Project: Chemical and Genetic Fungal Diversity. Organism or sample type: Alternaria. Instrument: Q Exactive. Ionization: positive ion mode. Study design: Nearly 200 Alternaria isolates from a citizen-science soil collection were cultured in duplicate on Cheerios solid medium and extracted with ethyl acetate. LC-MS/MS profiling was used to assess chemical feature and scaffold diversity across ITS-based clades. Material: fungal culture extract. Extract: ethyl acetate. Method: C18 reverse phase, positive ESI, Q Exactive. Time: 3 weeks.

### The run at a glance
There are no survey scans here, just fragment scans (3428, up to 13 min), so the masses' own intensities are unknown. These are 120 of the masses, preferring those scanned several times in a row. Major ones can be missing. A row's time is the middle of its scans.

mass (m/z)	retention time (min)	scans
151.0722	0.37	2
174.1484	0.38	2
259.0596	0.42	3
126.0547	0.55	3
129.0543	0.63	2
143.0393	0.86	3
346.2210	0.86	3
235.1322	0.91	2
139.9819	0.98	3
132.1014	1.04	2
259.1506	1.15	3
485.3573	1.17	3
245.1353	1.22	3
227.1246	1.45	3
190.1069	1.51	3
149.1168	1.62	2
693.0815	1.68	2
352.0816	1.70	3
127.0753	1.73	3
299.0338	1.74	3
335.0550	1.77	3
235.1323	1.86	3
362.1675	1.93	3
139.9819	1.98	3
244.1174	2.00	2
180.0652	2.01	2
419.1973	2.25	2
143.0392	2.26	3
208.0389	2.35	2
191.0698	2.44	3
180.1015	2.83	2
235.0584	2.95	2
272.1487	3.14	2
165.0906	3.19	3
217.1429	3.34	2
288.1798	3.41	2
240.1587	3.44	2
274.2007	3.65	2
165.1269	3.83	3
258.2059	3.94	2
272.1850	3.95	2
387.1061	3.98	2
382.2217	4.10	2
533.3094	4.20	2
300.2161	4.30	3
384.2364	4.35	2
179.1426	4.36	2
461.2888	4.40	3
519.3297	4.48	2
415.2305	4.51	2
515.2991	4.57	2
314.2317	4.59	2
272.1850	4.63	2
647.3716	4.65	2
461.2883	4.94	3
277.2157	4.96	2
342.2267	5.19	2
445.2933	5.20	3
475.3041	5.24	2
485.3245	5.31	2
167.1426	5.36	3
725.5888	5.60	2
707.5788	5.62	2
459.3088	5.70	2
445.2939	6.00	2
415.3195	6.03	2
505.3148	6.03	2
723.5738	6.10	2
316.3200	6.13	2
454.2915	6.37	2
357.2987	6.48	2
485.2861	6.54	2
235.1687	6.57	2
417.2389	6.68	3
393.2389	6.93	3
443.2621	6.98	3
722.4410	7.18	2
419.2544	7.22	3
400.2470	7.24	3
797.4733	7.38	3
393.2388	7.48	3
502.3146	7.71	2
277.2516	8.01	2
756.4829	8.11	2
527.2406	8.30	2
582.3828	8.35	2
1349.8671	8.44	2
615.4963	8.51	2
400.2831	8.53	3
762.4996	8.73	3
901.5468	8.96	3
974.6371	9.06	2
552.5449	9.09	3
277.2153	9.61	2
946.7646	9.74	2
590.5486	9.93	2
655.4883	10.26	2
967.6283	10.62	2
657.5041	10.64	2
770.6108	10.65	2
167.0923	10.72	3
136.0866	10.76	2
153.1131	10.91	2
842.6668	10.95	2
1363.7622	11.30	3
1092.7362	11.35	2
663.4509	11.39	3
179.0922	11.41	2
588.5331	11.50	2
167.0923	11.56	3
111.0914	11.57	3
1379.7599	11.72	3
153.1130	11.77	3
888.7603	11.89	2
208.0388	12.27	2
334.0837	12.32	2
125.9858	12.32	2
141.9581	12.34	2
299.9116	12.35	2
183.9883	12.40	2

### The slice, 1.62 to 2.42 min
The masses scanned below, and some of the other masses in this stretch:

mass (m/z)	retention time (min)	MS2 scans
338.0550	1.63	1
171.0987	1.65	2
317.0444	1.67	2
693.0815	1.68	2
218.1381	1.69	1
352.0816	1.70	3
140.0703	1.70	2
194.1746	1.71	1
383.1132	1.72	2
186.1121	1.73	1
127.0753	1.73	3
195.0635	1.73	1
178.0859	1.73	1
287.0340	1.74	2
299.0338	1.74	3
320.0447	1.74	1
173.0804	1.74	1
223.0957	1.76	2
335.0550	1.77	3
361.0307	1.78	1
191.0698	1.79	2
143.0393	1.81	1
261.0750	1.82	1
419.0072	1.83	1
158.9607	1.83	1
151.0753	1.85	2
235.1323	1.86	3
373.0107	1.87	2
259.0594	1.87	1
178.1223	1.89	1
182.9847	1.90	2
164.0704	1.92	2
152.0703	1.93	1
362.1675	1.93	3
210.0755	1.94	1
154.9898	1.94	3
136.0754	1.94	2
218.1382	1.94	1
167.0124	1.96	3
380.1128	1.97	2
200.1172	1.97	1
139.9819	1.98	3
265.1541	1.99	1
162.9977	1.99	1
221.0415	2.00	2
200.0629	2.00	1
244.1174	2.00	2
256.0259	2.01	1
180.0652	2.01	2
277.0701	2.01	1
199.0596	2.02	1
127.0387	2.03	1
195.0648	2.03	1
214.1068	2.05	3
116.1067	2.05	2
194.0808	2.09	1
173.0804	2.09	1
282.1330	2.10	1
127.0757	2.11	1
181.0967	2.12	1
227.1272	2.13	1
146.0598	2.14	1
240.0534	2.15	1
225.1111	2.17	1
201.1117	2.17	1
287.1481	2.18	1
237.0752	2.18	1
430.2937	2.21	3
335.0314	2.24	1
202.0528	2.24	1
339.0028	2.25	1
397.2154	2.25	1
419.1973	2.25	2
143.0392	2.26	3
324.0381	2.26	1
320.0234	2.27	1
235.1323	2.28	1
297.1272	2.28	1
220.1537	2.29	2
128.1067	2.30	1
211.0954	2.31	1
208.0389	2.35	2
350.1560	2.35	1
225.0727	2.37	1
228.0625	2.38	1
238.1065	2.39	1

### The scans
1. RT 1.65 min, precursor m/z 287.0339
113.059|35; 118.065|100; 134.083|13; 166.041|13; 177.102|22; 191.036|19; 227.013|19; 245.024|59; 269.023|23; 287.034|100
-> Best ion formula, uncertain: C12H13Cl2N2O2+. (p = 0.82).
Annotated peaks:
m/z 113.059 C6H9O2+
m/z 118.065 C8H8N+
m/z 134.083 C8H10N2+•
m/z 166.041 C9H9ClN+
m/z 177.102 C10H13N2O+
m/z 191.036 C10H8ClN2+ (loss of C2H5ClO2)
m/z 227.013 C10H9Cl2N2+ (loss of C2H4O2)
m/z 245.024 C10H11Cl2N2O+ (loss of C2H2O)
m/z 269.023 C12H11Cl2N2O+ (loss of H2O)
m/z 287.034 precursor

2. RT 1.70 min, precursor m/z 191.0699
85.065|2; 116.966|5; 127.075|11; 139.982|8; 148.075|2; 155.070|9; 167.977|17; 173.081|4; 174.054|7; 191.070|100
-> Best ion formula, uncertain: C11H11O3+. This scan alone may not settle the call.

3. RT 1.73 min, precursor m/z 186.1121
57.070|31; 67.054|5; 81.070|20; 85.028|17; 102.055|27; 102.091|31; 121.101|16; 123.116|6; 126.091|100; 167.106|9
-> Likely formula C9H15NO3 ([M+H]+, ion C9H16NO3+). (p = 0.92).
Annotated peaks:
m/z 57.070 C4H9+
m/z 67.054 C5H7+
m/z 81.070 C6H9+
m/z 85.028 C4H5O2+
m/z 102.055 C4H8NO2+ (loss of C5H8O)
m/z 102.091 C5H12NO+ (loss of C4H4O2)
m/z 126.091 C7H12NO+ (loss of C2H4O2)

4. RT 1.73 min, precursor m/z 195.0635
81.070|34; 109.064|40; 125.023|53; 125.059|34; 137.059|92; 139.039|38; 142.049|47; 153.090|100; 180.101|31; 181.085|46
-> Likely formula C10H10O4 ([M+H]+, ion C10H11O4+). (p = 0.80).
Annotated peaks:
m/z 81.070 C6H9+
m/z 109.064 C7H9O+ (loss of C3H2O3)
m/z 125.023 C6H5O3+ (loss of C4H6O)
m/z 125.059 C7H9O2+ (loss of C3H2O2)
m/z 137.059 C8H9O2+ (loss of C2H2O2)
m/z 139.039 C7H7O3+ (loss of C3H4O)

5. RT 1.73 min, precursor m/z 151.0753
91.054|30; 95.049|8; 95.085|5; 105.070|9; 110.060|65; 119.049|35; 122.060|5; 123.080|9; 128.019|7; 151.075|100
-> Composition C9H11O2+; not identified further. (p = 0.91).
Possible structures (probability):
2-Methoxy-4-vinylphenol, C=Cc1ccc(O)c(OC)c1 as [M+H]+ 0.08
4-(1-hydroxyethyl)-2-methoxyphenol, COc1cc(C(C)O)ccc1O as [M+H-H2O]+ 0.05
something else 0.87
Annotated peaks:
m/z 91.054 C7H7+ (loss of C2H4O2)
m/z 95.049 C6H7O+ (loss of C3H4O)
m/z 95.085 C7H11+ (loss of C2O2)
m/z 105.070 C8H9+ (loss of CH2O2)
m/z 119.049 C8H7O+ (loss of CH4O)
m/z 123.080 C8H11O+ (loss of CO)
m/z 151.075 precursor

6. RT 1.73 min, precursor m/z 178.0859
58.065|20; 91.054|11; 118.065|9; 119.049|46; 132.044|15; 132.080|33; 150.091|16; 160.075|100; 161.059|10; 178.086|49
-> Composition C10H12NO2+; not identified further. (p = 1.00).
Possible structures for C10H11NO2 [M+H]+ (probability):
5-Hydroxytryptophol, OCCc1c[nH]c2ccc(O)cc12 0.11
2-(1H-indol-3-yl)ethane-1,1-diol, OC(O)Cc1c[nH]c2ccccc12 0.04
something else 0.85
Annotated peaks:
m/z 58.065 C3H8N+
m/z 91.054 C7H7+ (loss of C3H5NO2)
m/z 118.065 C8H8N+ (loss of C2H4O2)
m/z 119.049 C8H7O+ (loss of C2H5NO)
m/z 132.044 C8H6NO+ (loss of C2H6O)
m/z 132.080 C9H10N+ (loss of CH2O2)
m/z 150.091 C9H12NO+ (loss of CO)
m/z 160.075 C10H10NO+ (loss of H2O)
m/z 161.059 C10H9O2+ (loss of NH3)
m/z 178.086 precursor

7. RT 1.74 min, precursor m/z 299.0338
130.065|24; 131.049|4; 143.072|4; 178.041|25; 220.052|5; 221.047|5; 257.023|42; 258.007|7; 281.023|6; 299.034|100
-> Composition C13H13Cl2N2O2+; not identified further. (p = 0.93).
Annotated peaks:
m/z 130.065 C9H8N+
m/z 131.049 C9H7O+
m/z 143.072 C10H9N+•
m/z 178.041 C10H9ClN+
m/z 220.052 C12H11ClNO+ (loss of CH2ClNO)
m/z 221.047 C11H10ClN2O+ (loss of C2H3ClO)
m/z 257.023 C11H11Cl2N2O+ (loss of C2H2O)
m/z 258.007 C11H10Cl2NO2+ (loss of C2H3N)
m/z 281.023 C13H11Cl2N2O+ (loss of H2O)
m/z 299.034 precursor

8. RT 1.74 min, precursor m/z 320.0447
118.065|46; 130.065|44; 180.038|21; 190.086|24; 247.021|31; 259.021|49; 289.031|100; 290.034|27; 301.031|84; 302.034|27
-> By mass alone: 130.065 C9H8N+, 118.065 C8H8N+. Commonly read as 130.065 (indole methylene), though other structures fit.

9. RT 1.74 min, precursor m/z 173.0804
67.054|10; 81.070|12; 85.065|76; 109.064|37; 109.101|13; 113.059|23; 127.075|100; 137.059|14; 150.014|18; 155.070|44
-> Composition C8H13O4+; not identified further. (p = 1.00).
Annotated peaks:
m/z 67.054 C5H7+
m/z 81.070 C6H9+ (loss of C2H4O4)
m/z 85.065 C5H9O+ (loss of C3H4O3)
m/z 109.064 C7H9O+ (loss of CH2O2 + H2O)
m/z 113.059 C6H9O2+ (loss of C2H4O2)
m/z 127.075 C7H11O2+ (loss of CH2O2)
m/z 137.059 C8H9O2+ (loss of 2 H2O)
m/z 155.070 C8H11O3+ (loss of H2O)

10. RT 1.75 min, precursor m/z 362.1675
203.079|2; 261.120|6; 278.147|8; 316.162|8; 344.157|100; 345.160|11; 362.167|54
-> Likely formula C16H25N3O5 ([M+Na]+, ion C16H25N3NaO5+). (p = 0.88). Likely class: Carboxylic acids and derivatives.
Annotated peaks:
m/z 261.120 C12H18N2NaO3+
m/z 278.147 C12H21N3NaO3+ (loss of C4H4O2)
m/z 316.162 C15H23N3NaO3+ (loss of CH2O2)
m/z 344.157 C16H23N3NaO4+ (loss of H2O)
m/z 362.167 precursor

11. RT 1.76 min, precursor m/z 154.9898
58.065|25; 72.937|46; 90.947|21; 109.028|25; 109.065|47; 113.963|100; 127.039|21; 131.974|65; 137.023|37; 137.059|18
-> Likely iron adduct ion: FeC4H7N2O+. (p = 0.93)

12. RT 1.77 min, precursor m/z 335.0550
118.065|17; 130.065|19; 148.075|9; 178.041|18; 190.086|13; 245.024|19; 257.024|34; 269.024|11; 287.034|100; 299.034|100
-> Likely formula C13H16Cl2N2O4 ([M+H]+, ion C13H17Cl2N2O4+). (p = 0.97). Likely class: Benzene and substituted derivatives.
Possible structures for C13H16Cl2N2O4 [M+H]+ (probability):
CC(=O)Nc1ccc(C(O)C(CO)NC(=O)C(Cl)Cl)cc1 0.44
something else 0.56
Annotated peaks:
m/z 118.065 C8H8N+
m/z 130.065 C9H8N+
m/z 148.075 C9H10NO+
m/z 178.041 C10H9ClN+
m/z 190.086 C11H12NO2+
m/z 245.024 C10H11Cl2N2O+ (loss of C3H6O3)
m/z 257.024 C11H11Cl2N2O+ (loss of C2H6O3)
m/z 269.024 C12H11Cl2N2O+
m/z 287.034 C12H13Cl2N2O2+ (loss of CH4O2)
m/z 299.034 C13H13Cl2N2O2+ (loss of 2 H2O)

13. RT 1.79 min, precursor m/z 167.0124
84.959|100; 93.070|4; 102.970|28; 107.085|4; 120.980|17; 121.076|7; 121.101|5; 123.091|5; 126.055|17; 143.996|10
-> Likely calcium adduct ion: CaC5H7N2O2+. (p = 0.89)

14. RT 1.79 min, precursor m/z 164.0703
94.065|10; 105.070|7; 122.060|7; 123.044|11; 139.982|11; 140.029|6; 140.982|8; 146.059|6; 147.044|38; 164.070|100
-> Best ion formula, uncertain: C9H10NO2+. (p = 0.78).
Annotated peaks:
m/z 94.065 C6H8N+ (loss of C3H2O2)
m/z 105.070 C8H9+ (loss of CHNO2)
m/z 122.060 C7H8NO+ (loss of C2H2O)
m/z 123.044 C7H7O2+ (loss of C2H3N)
m/z 146.059 C9H8NO+ (loss of H2O)
m/z 147.044 C9H7O2+ (loss of NH3)
m/z 164.070 precursor

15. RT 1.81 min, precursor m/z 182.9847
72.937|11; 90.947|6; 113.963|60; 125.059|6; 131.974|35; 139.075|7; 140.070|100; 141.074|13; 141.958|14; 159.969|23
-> Likely iron adduct ion: FeC5H7N2O2+. This scan alone may not settle the call. (p = 0.92)

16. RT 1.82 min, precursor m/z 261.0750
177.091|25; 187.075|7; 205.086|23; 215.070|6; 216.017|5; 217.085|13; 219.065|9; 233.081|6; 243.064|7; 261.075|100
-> Likely formula C14H12O5 ([M+H]+, ion C14H13O5+). (p = 0.70).
Possible structures for C14H12O5 [M+H]+ (probability):
COc1cc(O)c2c(=O)oc3c(c2c1)C(=O)CC3C 0.05
1-deoxyrubralactone, COc1cc(O)c2c(=O)oc3c(c2c1)C(C)CC3=O 0.05
6-hydroxy-2,3,8-trimethyl-4-oxochromene-5,7-dicarbaldehyde, Cc1oc2c(C)c(C=O)c(O)c(C=O)c2c(=O)c1C 0.04
something else 0.86
Annotated peaks:
m/z 177.091 C11H13O2+ (loss of C3O3)
m/z 187.075 C12H11O2+ (loss of C2H2O3)
m/z 205.086 C12H13O3+ (loss of C2O2)
m/z 215.070 C13H11O3+ (loss of CH2O2)
m/z 217.085 C13H13O3+ (loss of CO2)
m/z 219.065 C12H11O4+ (loss of C2H2O)
m/z 233.081 C13H13O4+ (loss of CO)
m/z 243.064 C14H11O4+ (loss of H2O)
m/z 261.075 precursor

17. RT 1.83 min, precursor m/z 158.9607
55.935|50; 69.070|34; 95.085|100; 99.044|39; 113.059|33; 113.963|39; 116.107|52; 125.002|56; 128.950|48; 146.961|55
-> Likely iron adduct ion: FeC3H5NO3+. (p = 0.97)

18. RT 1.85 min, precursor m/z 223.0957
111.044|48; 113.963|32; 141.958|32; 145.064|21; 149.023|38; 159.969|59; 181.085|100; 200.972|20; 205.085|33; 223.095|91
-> Likely formula C12H14O4 ([M+H]+, ion C12H15O4+). (p = 0.97).
Annotated peaks:
m/z 111.044 C6H7O2+
m/z 145.064 C10H9O+ (loss of C2H6O3)
m/z 149.023 C8H5O3+ (loss of C4H10O)
m/z 181.085 C10H13O3+ (loss of C2H2O)
m/z 205.085 C12H13O3+ (loss of H2O)
m/z 223.095 precursor

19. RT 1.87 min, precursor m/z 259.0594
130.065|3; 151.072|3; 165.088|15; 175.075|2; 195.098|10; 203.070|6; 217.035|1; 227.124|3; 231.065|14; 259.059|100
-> Composition C14H11O5+; not identified further. This scan alone may not settle the call.

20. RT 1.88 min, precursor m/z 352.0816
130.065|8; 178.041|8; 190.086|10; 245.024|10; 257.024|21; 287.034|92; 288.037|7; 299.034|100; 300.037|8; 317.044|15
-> Comes out with scan 12, and the two masses fit one molecule, C13H16Cl2N2O4, as [M+H]+ there and [M+NH4]+ here. Tentatively CC(=O)Nc1ccc(C(O)C(CO)NC(=O)C(Cl)Cl)cc1 (C13H16Cl2N2O4, [M+NH4]+). (p = 0.67). Likely class: Benzene and substituted derivatives.
Possible structures for C13H16Cl2N2O4 [M+NH4]+ (probability):
CC(=O)Nc1ccc(C(O)C(CO)NC(=O)C(Cl)Cl)cc1 0.67
CC(=O)Nc1cccc(C(O)C(CO)NC(=O)C(Cl)Cl)c1 (in silico) 0.03
something else 0.30
Annotated peaks:
m/z 130.065 C9H8N+
m/z 178.041 C10H9ClN+
m/z 190.086 C11H12NO2+
m/z 245.024 C10H11Cl2N2O+
m/z 257.024 C11H11Cl2N2O+
m/z 287.034 C12H13Cl2N2O2+
m/z 299.034 C13H13Cl2N2O2+ (loss of 2 H2O + NH3)
m/z 317.044 C13H15Cl2N2O3+ (loss of H2O + NH3)

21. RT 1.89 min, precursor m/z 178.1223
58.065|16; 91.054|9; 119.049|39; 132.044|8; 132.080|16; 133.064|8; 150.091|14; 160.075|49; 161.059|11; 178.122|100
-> Likely formula C11H16NO ([M]+, ion C11H16NO+). (p = 0.72).
Possible structures for C11H16NO [M]+ (probability):
(2-formylphenyl)methyl-trimethylazanium, C[N+](C)(C)Cc1ccccc1C=O 0.12
(3-formylphenyl)methyl-trimethylazanium, C[N+](C)(C)Cc1cccc(C=O)c1 0.05
trimethyl(phenacyl)azanium, C[N+](C)(C)CC(=O)c1ccccc1 0.03
something else 0.80
Annotated peaks:
m/z 58.065 C3H8N+
m/z 91.054 C7H7+ (loss of C4H9NO)
m/z 119.049 C8H7O+ (loss of C3H9N)
m/z 132.080 C9H10N+ (loss of C2H6O)
m/z 133.064 C9H9O+ (loss of C2H7N)
m/z 150.091 C9H12NO+ (loss of C2H4)
m/z 178.122 precursor

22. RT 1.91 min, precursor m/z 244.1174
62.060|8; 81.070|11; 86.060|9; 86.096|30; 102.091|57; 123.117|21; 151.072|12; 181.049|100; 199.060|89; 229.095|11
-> Composition C11H18NO5+; not identified further. (p = 0.98).
Annotated peaks:
m/z 81.070 C6H9+
m/z 181.049 C9H9O4+
m/z 199.060 C9H11O5+ (loss of C2H7N)

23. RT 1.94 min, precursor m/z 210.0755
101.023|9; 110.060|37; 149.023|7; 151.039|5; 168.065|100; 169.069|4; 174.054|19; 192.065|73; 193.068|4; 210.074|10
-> Likely formula C10H11NO4 ([M+H]+, ion C10H12NO4+). (p = 0.95).
Annotated peaks:
m/z 101.023 C4H5O3+
m/z 110.060 C6H8NO+
m/z 149.023 C8H5O3+ (loss of C2H7NO)
m/z 151.039 C8H7O3+ (loss of C2H5NO)
m/z 168.065 C8H10NO3+ (loss of C2H2O)
m/z 174.054 C10H8NO2+ (loss of 2 H2O)
m/z 192.065 C10H10NO3+ (loss of H2O)
m/z 210.074 precursor

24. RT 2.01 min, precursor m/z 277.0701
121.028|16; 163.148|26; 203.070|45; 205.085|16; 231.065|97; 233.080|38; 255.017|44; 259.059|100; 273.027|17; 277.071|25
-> Likely formula C14H12O6 ([M+H]+, ion C14H13O6+). (p = 0.94).
Annotated peaks:
m/z 121.028 C7H5O2+
m/z 203.070 C12H11O3+ (loss of C2H2O3)
m/z 205.085 C12H13O3+ (loss of C2O3)
m/z 231.065 C13H11O4+ (loss of CH2O2)
m/z 233.080 C13H13O4+ (loss of CO2)
m/z 259.059 C14H11O5+ (loss of H2O)
m/z 277.071 precursor

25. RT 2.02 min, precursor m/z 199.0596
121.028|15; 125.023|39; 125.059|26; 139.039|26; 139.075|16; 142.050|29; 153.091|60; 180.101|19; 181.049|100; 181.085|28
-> Composition C9H11O5+; not identified further. (p = 1.00).
Annotated peaks:
m/z 121.028 C7H5O2+ (loss of C2H6O3)
m/z 125.023 C6H5O3+ (loss of C3H6O2)
m/z 125.059 C7H9O2+ (loss of C2H2O3)
m/z 139.039 C7H7O3+ (loss of C2H4O2)
m/z 181.049 C9H9O4+ (loss of H2O)

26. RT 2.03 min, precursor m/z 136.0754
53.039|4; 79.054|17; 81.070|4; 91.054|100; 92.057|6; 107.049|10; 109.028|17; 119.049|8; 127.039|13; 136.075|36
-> Composition C8H10NO+; not identified further. (p = 1.00).
Annotated peaks:
m/z 79.054 C6H7+ (loss of C2H3NO)
m/z 81.070 C6H9+ (loss of C2HNO)
m/z 91.054 C7H7+ (loss of CH3NO)
m/z 107.049 C7H7O+ (loss of CH3N)
m/z 119.049 C8H7O+ (loss of NH3)
m/z 136.075 precursor

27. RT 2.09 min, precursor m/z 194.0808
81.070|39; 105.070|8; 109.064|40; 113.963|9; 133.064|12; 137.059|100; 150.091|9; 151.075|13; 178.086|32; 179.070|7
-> Composition C10H12NO3+; not identified further. (p = 0.96).
Annotated peaks:
m/z 81.070 C6H9+
m/z 105.070 C8H9+ (loss of C2H3NO3)
m/z 109.064 C7H9O+ (loss of C3H3NO2)
m/z 133.064 C9H9O+ (loss of CH3NO2)
m/z 137.059 C8H9O2+ (loss of C2H3NO)
m/z 150.091 C9H12NO+ (loss of CO2)
m/z 151.075 C9H11O2+ (loss of HNCO)

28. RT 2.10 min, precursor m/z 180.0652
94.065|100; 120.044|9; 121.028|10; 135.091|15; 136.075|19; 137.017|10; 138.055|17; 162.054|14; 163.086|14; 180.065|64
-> Composition C9H10NO3+; not identified further. (p = 1.00).
Annotated peaks:
m/z 94.065 C6H8N+ (loss of C3H2O3)
m/z 120.044 C7H6NO+ (loss of C2H4O2)
m/z 121.028 C7H5O2+ (loss of C2H5NO)
m/z 136.075 C8H10NO+ (loss of CO2)
m/z 138.055 C7H8NO2+ (loss of C2H2O)
m/z 162.054 C9H8NO2+ (loss of H2O)
m/z 180.065 precursor

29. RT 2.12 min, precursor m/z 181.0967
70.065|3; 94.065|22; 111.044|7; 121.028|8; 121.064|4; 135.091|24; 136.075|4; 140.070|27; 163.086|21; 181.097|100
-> Composition C9H13N2O2+; not identified further. (p = 0.99).
Annotated peaks:
m/z 70.065 C4H8N+
m/z 94.065 C6H8N+ (loss of C3H5NO2)
m/z 111.044 C6H7O2+ (loss of C3H6N2)
m/z 121.028 C7H5O2+ (loss of C2H8N2)
m/z 121.064 C8H9O+ (loss of CH4N2O)
m/z 135.091 C8H11N2+ (loss of CH2O2)
m/z 136.075 C8H10NO+ (loss of CH3NO)
m/z 140.070 C7H10NO2+ (loss of C2H3N)
m/z 163.086 C9H11N2O+ (loss of H2O)
m/z 181.097 precursor

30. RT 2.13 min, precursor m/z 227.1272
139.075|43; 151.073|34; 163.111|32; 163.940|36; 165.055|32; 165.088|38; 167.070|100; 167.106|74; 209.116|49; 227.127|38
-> Level 4: C12H18O4 | [M+H]+.
Annotated peaks:
m/z 139.075 C8H11O2+ (loss of C4H8O2)
m/z 163.111 C11H15O+ (loss of CH2O2 + H2O)
m/z 165.055 C9H9O3+
m/z 167.070 C9H11O3+ (loss of C3H8O)
m/z 167.106 C10H15O2+ (loss of C2H4O2)
m/z 209.116 C12H17O3+ (loss of H2O)
m/z 227.127 precursor

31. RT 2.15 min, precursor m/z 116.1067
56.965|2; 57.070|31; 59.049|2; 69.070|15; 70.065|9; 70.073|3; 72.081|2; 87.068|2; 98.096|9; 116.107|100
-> Composition C6H14NO+; not identified further. (p = 1.00).
Annotated peaks:
m/z 57.070 C4H9+ (loss of C2H5NO)
m/z 59.049 C3H7O+ (loss of C3H7N)
m/z 69.070 C5H9+ (loss of CH5NO)
m/z 70.065 C4H8N+ (loss of C2H6O)
m/z 72.081 C4H10N+ (loss of C2H4O)
m/z 98.096 C6H12N+ (loss of H2O)
m/z 116.107 precursor

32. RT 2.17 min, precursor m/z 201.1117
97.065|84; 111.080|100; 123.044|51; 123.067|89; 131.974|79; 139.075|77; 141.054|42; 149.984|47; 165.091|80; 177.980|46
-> Composition C10H17O4+; not identified further. (p = 0.98).
Possible structures for C10H16O4 [M+H]+ (probability):
Stagonolide G, CC1OC(=O)CCC(O)CC=CC1O 0.14
5,8-dihydroxy-2-methyl-2,3,4,5,8,9-hexahydrooxecin-10-one, CC1CCC(O)C=CC(O)CC(=O)O1 0.10
something else 0.76
Annotated peaks:
m/z 97.065 C6H9O+
m/z 111.080 C7H11O+ (loss of C3H6O3)
m/z 123.044 C7H7O2+
m/z 139.075 C8H11O2+ (loss of C2H6O2)
m/z 141.054 C7H9O3+ (loss of C3H8O)
m/z 165.091 C10H13O2+ (loss of 2 H2O)

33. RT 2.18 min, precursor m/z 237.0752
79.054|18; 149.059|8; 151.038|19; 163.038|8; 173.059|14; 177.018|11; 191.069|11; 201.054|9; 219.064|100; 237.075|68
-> Likely formula C12H12O5 ([M+H]+, ion C12H13O5+). (p = 0.75).
Annotated peaks:
m/z 79.054 C6H7+
m/z 149.059 C9H9O2+ (loss of C3H4O3)
m/z 151.038 C8H7O3+ (loss of C4H6O2)
m/z 163.038 C9H7O3+ (loss of C3H6O2)
m/z 173.059 C11H9O2+ (loss of CH2O2 + H2O)
m/z 177.018 C9H5O4+ (loss of C3H8O)
m/z 191.069 C11H11O3+ (loss of CH2O2)
m/z 201.054 C12H9O3+ (loss of 2 H2O)
m/z 219.064 C12H11O4+ (loss of H2O)
m/z 237.075 precursor

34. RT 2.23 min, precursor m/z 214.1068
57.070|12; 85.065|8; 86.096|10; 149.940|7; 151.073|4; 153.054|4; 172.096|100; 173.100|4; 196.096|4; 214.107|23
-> Composition C10H16NO4+; not identified further. (p = 1.00).
Annotated peaks:
m/z 57.070 C4H9+
m/z 85.065 C5H9O+
m/z 86.096 C5H12N+
m/z 172.096 C8H14NO3+ (loss of C2H2O)
m/z 214.107 precursor

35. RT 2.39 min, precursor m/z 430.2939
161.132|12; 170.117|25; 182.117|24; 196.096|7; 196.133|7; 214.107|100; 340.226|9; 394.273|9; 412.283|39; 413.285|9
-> Level 2: C26H39NO4 | [M+H]+ | CCC(C)c1c(O)c(C(=O)C2C3C(C)CC(C)CC3C=CC2C2(C)OC2C)c(O)n1C.
Annotated peaks:
m/z 161.132 C12H17+
m/z 170.117 C9H16NO2+ from *c1c(O)c(C(C)CC)n(C)c1O
m/z 182.117 C10H16NO2+
m/z 196.096 C10H14NO3+ from *C(=O)c1c(O)c(C(C)CC)n(C)c1O
m/z 196.133 C11H18NO2+
m/z 214.107 C10H16NO4+
m/z 340.226 C22H30NO2+ (loss of C4H10O2)
m/z 394.273 C26H36NO2+ (loss of 2 H2O)
m/z 412.283 C26H38NO3+ (loss of H2O)

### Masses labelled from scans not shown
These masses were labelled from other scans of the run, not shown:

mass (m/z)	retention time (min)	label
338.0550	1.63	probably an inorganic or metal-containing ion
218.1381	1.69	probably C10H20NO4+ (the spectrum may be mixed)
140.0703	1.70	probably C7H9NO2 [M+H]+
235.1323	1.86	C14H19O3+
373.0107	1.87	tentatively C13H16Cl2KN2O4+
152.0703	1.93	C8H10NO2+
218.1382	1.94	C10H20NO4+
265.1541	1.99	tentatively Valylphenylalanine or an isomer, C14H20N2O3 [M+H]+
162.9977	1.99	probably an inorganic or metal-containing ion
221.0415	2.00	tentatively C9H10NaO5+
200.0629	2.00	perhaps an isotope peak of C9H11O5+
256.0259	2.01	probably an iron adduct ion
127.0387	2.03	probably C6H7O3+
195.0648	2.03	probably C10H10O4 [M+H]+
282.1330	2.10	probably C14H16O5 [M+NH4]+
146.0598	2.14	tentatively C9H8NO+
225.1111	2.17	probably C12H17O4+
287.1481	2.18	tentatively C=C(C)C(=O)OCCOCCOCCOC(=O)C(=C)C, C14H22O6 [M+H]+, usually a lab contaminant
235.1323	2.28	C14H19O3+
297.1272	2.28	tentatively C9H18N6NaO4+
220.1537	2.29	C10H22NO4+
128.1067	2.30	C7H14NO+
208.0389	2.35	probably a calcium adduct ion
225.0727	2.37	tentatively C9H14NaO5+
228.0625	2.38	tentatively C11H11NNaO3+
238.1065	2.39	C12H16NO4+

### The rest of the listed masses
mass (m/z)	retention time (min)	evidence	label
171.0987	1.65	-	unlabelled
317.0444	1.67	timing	probably [M+H-H2O]+ of the molecule that gives 352.0816 (tentatively CC(=O)Nc1ccc(C(O)C(CO)NC(=O)C(Cl)Cl)cc1)
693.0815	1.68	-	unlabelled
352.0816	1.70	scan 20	tentatively CC(=O)Nc1ccc(C(O)C(CO)NC(=O)C(Cl)Cl)cc1, C13H16Cl2N2O4 [M+NH4]+
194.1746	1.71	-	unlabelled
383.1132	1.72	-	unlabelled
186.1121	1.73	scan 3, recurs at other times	probably C9H15NO3 [M+H]+ (perhaps background, or a peak's tail)
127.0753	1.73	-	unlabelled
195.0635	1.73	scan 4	probably C10H10O4 [M+H]+
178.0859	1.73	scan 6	C10H12NO2+
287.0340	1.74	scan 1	tentatively C12H13Cl2N2O2+
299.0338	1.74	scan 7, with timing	probably [M+H-2H2O]+ of the molecule that gives 352.0816 (tentatively CC(=O)Nc1ccc(C(O)C(CO)NC(=O)C(Cl)Cl)cc1)
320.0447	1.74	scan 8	unlabelled
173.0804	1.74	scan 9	C8H13O4+
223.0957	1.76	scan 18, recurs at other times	probably C12H14O4 [M+H]+ (perhaps background, or a peak's tail)
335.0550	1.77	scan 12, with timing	probably [M+H]+ of the molecule that gives 352.0816 (tentatively CC(=O)Nc1ccc(C(O)C(CO)NC(=O)C(Cl)Cl)cc1)
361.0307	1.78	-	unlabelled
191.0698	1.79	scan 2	tentatively C11H11O3+
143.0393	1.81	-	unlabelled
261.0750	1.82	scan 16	probably C14H12O5 [M+H]+
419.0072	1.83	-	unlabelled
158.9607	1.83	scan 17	probably an iron adduct ion
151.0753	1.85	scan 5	C9H11O2+
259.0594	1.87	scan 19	probably C14H11O5+
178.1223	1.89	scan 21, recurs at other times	probably C11H16NO [M]+ (perhaps background, or a peak's tail)
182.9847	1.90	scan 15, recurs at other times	probably an iron adduct ion (perhaps background, or a peak's tail)
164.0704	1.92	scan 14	tentatively C9H10NO2+
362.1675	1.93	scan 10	probably C16H25N3O5 [M+Na]+
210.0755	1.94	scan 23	probably C10H11NO4 [M+H]+
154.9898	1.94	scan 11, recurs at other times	probably an iron adduct ion (perhaps background, or a peak's tail)
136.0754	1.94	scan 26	C8H10NO+
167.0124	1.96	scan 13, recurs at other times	probably a calcium adduct ion (perhaps background, or a peak's tail)
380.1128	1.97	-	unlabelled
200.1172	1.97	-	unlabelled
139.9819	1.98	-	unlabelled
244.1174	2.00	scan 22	C11H18NO5+
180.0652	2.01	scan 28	C9H10NO3+
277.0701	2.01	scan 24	probably C14H12O6 [M+H]+
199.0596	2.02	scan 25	C9H11O5+
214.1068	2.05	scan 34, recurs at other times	C10H16NO4+ (perhaps background, or a peak's tail)
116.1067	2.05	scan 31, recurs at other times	C6H14NO+ (perhaps background, or a peak's tail)
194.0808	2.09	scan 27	C10H12NO3+
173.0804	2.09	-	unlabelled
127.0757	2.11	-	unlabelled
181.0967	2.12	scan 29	C9H13N2O2+
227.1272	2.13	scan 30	probably C12H18O4 [M+H]+
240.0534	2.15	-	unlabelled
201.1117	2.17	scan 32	C10H17O4+
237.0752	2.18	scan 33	probably C12H12O5 [M+H]+
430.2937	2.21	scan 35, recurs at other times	putatively CCC(C)c1c(O)c(C(=O)C2C3C(C)CC(C)CC3C=CC2C2(C)OC2C)c(O)n1C, C26H39NO4 [M+H]+ (perhaps background, or a peak's tail)
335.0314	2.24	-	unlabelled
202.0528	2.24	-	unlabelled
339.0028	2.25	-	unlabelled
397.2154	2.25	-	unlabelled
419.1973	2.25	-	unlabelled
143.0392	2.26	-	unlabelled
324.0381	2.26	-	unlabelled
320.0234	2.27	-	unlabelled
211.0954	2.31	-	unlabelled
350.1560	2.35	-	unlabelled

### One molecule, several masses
- At 1.70 min, 4 masses probably come from one molecule, tentatively CC(=O)Nc1ccc(C(O)C(CO)NC(=O)C(Cl)Cl)cc1 (C13H16Cl2N2O4): 352.0816 [M+NH4]+, 335.0550 [M+H]+, 317.0444 [M+H-H2O]+ and 299.0338 [M+H-2H2O]+.